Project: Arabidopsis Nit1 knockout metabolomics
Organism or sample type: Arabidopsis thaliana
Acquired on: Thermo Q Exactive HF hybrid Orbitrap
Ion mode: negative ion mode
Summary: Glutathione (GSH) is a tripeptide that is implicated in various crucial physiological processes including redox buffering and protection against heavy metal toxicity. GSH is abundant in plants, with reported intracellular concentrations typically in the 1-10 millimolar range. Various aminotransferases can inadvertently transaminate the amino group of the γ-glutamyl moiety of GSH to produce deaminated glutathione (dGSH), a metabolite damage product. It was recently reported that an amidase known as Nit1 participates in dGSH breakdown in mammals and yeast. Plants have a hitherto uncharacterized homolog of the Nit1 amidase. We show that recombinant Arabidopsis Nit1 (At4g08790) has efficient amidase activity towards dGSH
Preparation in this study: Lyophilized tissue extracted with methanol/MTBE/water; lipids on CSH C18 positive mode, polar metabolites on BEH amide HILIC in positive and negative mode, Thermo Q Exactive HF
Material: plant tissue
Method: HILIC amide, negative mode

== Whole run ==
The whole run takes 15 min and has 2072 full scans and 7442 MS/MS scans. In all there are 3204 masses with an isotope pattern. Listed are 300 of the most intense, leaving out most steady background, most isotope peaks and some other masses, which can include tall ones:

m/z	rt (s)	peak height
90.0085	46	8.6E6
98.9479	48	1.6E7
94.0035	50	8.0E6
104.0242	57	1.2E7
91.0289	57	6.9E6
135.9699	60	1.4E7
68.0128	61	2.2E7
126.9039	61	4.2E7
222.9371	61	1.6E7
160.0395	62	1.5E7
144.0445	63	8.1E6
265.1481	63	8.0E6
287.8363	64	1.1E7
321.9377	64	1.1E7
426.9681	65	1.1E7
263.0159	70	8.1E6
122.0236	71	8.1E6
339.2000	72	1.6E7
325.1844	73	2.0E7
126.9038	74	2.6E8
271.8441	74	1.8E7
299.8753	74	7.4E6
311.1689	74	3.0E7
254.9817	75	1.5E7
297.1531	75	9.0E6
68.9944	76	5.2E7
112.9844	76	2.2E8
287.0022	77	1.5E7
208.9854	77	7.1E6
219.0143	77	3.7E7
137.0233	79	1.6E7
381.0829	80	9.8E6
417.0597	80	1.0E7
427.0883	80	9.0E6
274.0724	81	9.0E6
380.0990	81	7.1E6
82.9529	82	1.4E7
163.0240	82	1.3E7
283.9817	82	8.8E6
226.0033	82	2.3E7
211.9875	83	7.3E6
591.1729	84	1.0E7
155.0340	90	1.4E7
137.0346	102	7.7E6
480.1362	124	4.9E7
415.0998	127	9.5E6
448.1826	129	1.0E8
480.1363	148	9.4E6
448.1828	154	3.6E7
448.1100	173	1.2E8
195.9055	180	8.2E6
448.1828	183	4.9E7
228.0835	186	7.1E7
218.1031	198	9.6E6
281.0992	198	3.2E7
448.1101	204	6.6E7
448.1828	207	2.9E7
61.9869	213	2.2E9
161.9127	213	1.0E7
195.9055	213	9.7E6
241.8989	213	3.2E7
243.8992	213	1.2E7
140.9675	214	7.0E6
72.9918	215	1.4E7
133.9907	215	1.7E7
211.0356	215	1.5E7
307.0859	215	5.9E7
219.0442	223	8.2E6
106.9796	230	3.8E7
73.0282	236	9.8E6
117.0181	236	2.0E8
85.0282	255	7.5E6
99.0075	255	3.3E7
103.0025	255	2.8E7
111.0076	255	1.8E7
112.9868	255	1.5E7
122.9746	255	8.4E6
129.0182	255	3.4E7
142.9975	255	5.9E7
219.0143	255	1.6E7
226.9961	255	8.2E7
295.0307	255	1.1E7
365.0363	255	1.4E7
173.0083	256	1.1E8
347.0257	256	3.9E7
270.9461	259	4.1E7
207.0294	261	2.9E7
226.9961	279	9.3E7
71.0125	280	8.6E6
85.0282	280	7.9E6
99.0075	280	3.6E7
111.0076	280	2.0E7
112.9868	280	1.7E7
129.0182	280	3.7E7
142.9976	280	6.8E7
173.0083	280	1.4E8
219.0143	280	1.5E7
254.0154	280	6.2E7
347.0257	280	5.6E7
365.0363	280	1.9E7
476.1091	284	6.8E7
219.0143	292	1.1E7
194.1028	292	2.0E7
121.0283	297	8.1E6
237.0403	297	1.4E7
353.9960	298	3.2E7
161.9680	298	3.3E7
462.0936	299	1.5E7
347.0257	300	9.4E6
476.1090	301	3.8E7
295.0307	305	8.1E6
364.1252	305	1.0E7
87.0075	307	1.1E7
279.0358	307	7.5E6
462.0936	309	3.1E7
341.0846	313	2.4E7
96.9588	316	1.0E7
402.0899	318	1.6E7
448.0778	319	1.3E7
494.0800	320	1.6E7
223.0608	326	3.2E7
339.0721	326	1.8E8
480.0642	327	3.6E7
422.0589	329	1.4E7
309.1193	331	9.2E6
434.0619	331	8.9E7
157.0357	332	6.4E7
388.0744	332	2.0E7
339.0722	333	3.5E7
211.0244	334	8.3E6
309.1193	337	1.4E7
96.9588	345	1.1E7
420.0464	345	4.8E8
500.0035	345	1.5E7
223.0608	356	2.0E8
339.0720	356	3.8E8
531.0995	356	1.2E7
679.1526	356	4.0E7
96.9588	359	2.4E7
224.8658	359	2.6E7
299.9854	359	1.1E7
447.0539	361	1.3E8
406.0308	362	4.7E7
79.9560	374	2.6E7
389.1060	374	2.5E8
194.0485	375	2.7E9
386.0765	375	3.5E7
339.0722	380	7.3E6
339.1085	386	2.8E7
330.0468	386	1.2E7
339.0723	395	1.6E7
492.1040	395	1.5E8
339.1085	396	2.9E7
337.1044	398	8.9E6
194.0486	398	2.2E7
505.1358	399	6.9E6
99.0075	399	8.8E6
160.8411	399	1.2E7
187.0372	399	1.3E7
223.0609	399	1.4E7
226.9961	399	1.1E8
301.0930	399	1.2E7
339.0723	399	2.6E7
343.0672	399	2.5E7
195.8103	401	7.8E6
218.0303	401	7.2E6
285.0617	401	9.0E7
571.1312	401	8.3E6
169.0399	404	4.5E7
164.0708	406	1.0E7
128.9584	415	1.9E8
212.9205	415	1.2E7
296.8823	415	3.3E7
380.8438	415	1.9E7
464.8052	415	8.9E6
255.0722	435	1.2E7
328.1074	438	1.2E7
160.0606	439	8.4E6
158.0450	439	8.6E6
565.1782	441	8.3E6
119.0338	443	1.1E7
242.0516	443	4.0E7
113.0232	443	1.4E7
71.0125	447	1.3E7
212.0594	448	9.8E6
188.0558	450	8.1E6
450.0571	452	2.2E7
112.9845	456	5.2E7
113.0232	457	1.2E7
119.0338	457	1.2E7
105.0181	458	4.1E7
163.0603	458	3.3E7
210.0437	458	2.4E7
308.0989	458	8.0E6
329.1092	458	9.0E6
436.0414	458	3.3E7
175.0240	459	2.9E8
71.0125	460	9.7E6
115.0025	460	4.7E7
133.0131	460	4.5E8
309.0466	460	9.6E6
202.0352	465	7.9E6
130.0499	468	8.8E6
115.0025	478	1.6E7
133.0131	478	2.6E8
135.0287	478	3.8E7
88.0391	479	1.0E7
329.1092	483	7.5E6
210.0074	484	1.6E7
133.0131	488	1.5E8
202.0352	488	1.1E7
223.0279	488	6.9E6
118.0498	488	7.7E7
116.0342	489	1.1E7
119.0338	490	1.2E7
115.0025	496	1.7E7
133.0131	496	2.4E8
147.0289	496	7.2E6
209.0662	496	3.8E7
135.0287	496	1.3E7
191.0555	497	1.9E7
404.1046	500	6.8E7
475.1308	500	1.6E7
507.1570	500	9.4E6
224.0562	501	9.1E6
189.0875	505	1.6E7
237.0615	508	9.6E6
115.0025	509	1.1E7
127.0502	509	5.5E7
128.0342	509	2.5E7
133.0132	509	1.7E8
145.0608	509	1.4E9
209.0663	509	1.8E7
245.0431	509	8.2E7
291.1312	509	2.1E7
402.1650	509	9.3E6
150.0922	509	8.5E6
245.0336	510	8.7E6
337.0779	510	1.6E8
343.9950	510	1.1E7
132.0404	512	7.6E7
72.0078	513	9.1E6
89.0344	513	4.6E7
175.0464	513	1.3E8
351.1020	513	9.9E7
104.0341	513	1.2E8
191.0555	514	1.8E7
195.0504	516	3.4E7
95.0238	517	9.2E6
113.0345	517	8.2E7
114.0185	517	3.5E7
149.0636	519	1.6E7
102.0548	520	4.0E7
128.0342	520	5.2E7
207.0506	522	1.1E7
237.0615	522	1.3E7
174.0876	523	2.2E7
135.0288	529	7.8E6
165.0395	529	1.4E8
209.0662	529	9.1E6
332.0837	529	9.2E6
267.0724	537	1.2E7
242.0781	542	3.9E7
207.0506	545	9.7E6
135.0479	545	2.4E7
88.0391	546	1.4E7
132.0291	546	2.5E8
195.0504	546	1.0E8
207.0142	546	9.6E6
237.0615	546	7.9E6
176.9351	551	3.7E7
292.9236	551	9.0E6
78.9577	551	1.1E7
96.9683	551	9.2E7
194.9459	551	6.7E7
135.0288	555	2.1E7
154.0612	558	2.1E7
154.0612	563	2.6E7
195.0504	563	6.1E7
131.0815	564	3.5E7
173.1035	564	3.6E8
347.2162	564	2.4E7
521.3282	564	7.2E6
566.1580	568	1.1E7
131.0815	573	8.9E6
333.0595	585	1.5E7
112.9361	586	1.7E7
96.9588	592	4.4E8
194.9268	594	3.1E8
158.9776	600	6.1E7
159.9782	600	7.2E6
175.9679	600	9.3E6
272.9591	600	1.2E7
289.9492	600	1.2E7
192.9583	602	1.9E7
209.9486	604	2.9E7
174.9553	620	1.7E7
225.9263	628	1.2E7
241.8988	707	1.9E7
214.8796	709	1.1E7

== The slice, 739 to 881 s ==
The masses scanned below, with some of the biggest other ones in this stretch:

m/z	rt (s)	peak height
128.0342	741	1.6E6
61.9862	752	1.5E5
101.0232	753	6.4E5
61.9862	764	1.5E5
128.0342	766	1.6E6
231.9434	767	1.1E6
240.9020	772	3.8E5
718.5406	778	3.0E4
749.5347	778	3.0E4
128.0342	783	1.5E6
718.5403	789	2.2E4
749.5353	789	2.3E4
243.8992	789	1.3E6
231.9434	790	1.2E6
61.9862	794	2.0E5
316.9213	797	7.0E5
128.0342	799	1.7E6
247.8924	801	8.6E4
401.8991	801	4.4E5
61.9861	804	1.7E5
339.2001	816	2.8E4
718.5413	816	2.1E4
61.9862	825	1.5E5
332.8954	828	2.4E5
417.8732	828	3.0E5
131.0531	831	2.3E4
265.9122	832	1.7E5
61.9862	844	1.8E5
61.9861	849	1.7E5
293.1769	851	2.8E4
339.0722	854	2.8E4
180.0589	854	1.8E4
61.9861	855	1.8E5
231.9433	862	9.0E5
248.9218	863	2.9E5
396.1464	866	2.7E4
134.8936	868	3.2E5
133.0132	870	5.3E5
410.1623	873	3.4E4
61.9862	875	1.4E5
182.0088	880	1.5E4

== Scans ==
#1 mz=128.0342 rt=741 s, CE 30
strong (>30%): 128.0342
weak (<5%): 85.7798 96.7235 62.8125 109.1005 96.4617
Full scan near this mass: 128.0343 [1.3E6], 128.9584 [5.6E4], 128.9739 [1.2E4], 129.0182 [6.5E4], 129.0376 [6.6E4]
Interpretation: Tentative composition C5H6NO3-. A better scan would help confirm this.

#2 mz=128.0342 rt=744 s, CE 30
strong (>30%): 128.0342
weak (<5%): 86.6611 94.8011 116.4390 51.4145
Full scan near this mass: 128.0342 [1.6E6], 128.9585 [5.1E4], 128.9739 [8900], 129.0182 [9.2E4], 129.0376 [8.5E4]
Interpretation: Tentative composition C5H6NO3-. A better scan would help confirm this.

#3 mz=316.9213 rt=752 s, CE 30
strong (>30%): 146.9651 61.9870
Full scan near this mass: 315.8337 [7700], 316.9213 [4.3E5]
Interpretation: Reads as salt cluster ion (N4O12Na3-). A better scan would help confirm this. (p = 0.90)

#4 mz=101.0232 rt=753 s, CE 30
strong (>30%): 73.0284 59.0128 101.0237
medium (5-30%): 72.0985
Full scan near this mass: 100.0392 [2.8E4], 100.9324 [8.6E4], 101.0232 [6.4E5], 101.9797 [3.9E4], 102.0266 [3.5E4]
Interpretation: Tentative composition C4H5O3-. (p = 0.90).
Assigned peaks: 59.0128 = C2H3O2- (C2H2O lost); 73.0284 = C3H5O2- (CO lost); 101.0237 = precursor

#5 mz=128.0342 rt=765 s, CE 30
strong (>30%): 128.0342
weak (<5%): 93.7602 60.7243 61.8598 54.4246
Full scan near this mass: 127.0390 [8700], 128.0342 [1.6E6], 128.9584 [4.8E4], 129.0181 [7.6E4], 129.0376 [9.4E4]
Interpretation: Tentative composition C5H6NO3-. A better scan would help confirm this.

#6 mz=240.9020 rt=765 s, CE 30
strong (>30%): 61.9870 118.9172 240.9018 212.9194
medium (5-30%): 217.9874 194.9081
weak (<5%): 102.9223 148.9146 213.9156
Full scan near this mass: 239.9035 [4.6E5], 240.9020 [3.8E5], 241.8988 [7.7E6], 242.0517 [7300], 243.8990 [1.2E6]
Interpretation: Likely inorganic or metal-containing ion. (p = 0.80)

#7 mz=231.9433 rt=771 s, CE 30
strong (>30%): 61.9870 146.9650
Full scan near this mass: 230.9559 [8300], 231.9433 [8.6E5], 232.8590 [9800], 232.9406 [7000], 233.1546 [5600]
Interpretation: Likely inorganic or metal-containing ion. (p = 0.80)

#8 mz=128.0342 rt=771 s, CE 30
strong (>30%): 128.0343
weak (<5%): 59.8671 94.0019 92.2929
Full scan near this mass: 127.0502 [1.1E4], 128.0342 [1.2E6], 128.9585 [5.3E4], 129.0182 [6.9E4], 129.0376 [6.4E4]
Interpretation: Tentative composition C5H6NO3-. A better scan would help confirm this.

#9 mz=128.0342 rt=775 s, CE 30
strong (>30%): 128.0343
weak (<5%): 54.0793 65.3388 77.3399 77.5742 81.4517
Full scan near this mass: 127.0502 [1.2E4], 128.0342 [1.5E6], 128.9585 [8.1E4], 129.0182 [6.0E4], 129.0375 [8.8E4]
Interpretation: Tentative composition C5H6NO3-. A better scan would help confirm this.

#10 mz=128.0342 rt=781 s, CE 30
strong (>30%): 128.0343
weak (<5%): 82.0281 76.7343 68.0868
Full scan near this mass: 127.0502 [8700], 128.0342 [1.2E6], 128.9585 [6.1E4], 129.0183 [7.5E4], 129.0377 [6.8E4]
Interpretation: Composition C5H6NO3-; not identified further. A better scan would help confirm this.

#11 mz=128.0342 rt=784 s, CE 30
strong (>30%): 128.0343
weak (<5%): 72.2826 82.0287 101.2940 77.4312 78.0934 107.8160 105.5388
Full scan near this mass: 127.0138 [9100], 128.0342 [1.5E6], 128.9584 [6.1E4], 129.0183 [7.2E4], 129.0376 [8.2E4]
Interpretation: Composition C5H6NO3-; not identified further. A better scan would help confirm this.

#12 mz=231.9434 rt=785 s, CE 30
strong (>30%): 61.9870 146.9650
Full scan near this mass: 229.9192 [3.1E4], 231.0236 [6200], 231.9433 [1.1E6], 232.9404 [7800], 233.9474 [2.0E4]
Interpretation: Likely inorganic or metal-containing ion. (p = 0.80)

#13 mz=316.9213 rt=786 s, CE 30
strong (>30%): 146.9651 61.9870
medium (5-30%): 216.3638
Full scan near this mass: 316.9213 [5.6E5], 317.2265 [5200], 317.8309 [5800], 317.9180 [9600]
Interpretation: Reads as salt cluster ion (N4O12Na3-). (p = 0.87)

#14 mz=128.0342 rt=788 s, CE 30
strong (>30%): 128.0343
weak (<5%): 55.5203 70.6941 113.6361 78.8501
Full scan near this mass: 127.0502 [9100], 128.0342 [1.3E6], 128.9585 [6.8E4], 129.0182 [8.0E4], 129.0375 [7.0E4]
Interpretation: Composition C5H6NO3-; not identified further. A better scan would help confirm this.

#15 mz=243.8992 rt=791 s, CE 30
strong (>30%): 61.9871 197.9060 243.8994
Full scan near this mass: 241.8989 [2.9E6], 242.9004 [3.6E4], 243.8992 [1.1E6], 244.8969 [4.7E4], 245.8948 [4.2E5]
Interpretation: Likely inorganic or metal-containing ion. A better scan would help confirm this. (p = 0.78)

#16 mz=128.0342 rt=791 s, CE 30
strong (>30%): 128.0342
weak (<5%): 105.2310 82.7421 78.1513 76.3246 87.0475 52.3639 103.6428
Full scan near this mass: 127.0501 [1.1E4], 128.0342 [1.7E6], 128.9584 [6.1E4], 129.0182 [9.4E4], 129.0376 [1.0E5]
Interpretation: Composition C5H6NO3-; not identified further. A better scan would help confirm this.

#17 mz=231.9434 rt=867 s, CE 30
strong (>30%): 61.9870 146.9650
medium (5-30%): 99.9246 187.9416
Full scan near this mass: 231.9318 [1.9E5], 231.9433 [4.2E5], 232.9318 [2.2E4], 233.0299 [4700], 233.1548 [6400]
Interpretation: Likely inorganic or metal-containing ion. (p = 0.80)

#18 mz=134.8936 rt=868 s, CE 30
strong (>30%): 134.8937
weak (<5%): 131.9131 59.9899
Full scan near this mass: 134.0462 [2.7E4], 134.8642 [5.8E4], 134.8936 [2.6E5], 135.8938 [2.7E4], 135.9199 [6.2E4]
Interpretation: Likely inorganic or metal-containing ion. A better scan would help confirm this. (p = 0.71)

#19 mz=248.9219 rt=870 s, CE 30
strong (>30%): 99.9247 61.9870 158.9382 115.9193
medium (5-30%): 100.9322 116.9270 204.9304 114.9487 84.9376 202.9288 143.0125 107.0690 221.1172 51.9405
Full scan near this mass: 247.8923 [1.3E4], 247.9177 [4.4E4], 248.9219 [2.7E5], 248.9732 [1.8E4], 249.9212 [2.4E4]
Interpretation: Likely inorganic or metal-containing ion. (p = 0.80)

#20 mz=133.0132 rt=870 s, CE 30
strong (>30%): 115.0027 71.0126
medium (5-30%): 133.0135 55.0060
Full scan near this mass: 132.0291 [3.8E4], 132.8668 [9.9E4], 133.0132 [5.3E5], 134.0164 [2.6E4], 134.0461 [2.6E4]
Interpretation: Tentative composition C4H5O5-. (p = 0.52).
Assigned peaks: 71.0126 = C3H3O2- (CH2O3 lost); 115.0027 = C4H3O4- (H2O lost); 133.0135 = precursor

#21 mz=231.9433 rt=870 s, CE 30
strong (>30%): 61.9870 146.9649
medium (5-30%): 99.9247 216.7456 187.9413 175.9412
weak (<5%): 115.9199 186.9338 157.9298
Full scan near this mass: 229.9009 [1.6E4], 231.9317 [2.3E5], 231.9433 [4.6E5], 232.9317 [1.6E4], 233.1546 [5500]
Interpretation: Likely inorganic or metal-containing ion. (p = 0.80)

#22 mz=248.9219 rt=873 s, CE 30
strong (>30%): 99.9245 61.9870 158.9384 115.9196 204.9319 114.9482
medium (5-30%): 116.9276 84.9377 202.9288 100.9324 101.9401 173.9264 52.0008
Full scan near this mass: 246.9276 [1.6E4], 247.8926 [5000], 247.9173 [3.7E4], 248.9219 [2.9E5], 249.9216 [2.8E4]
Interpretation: Likely inorganic or metal-containing ion. (p = 0.80)

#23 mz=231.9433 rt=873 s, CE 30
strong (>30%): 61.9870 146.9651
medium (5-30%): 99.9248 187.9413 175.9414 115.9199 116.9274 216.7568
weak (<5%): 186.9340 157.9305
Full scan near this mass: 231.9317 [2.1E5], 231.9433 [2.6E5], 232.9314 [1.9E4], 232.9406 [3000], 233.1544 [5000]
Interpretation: Likely inorganic or metal-containing ion. (p = 0.80)

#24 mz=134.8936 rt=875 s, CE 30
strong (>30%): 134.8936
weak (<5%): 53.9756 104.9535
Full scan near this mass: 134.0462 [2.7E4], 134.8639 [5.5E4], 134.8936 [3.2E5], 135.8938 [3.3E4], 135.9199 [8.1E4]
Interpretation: Likely inorganic or metal-containing ion. A better scan would help confirm this. (p = 0.71)

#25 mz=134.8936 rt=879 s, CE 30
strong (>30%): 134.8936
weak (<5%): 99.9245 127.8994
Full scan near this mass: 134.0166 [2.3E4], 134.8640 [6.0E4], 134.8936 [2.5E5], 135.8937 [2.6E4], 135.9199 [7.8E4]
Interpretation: Likely inorganic or metal-containing ion. A better scan would help confirm this. (p = 0.73)

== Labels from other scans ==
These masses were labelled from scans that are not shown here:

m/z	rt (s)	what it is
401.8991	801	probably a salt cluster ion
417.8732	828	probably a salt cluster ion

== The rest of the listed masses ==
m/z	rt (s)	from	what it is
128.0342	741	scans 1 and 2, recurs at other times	tentatively C5H6NO3- (perhaps background, or a peak's tail)
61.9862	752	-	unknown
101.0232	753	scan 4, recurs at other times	tentatively C4H5O3- (perhaps background, or a peak's tail)
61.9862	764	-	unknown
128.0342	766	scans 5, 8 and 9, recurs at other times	tentatively C5H6NO3- (perhaps background, or a peak's tail)
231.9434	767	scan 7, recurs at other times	probably an inorganic or metal-containing ion (perhaps background, or a peak's tail)
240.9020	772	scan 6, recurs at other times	probably an inorganic or metal-containing ion (perhaps background, or a peak's tail)
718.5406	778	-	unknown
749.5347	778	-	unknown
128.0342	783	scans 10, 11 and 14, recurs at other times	probably C5H6NO3- (perhaps background, or a peak's tail)
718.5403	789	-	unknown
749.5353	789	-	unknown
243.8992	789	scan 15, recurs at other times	probably an inorganic or metal-containing ion (perhaps background, or a peak's tail)
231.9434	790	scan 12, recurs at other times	probably an inorganic or metal-containing ion (perhaps background, or a peak's tail)
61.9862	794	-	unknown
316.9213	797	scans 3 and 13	probably a salt cluster ion
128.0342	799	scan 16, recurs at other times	probably C5H6NO3- (perhaps background, or a peak's tail)
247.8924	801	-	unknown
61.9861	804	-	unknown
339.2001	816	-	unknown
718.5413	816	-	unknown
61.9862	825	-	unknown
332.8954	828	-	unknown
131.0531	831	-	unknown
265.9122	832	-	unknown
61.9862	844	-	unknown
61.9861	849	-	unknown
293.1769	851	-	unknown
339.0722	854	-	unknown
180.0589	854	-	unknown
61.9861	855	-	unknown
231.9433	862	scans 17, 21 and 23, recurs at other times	probably an inorganic or metal-containing ion (perhaps background, or a peak's tail)
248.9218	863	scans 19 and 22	probably an inorganic or metal-containing ion
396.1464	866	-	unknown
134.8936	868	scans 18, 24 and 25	probably an inorganic or metal-containing ion
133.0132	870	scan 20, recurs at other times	tentatively C4H5O5- (perhaps background, or a peak's tail)
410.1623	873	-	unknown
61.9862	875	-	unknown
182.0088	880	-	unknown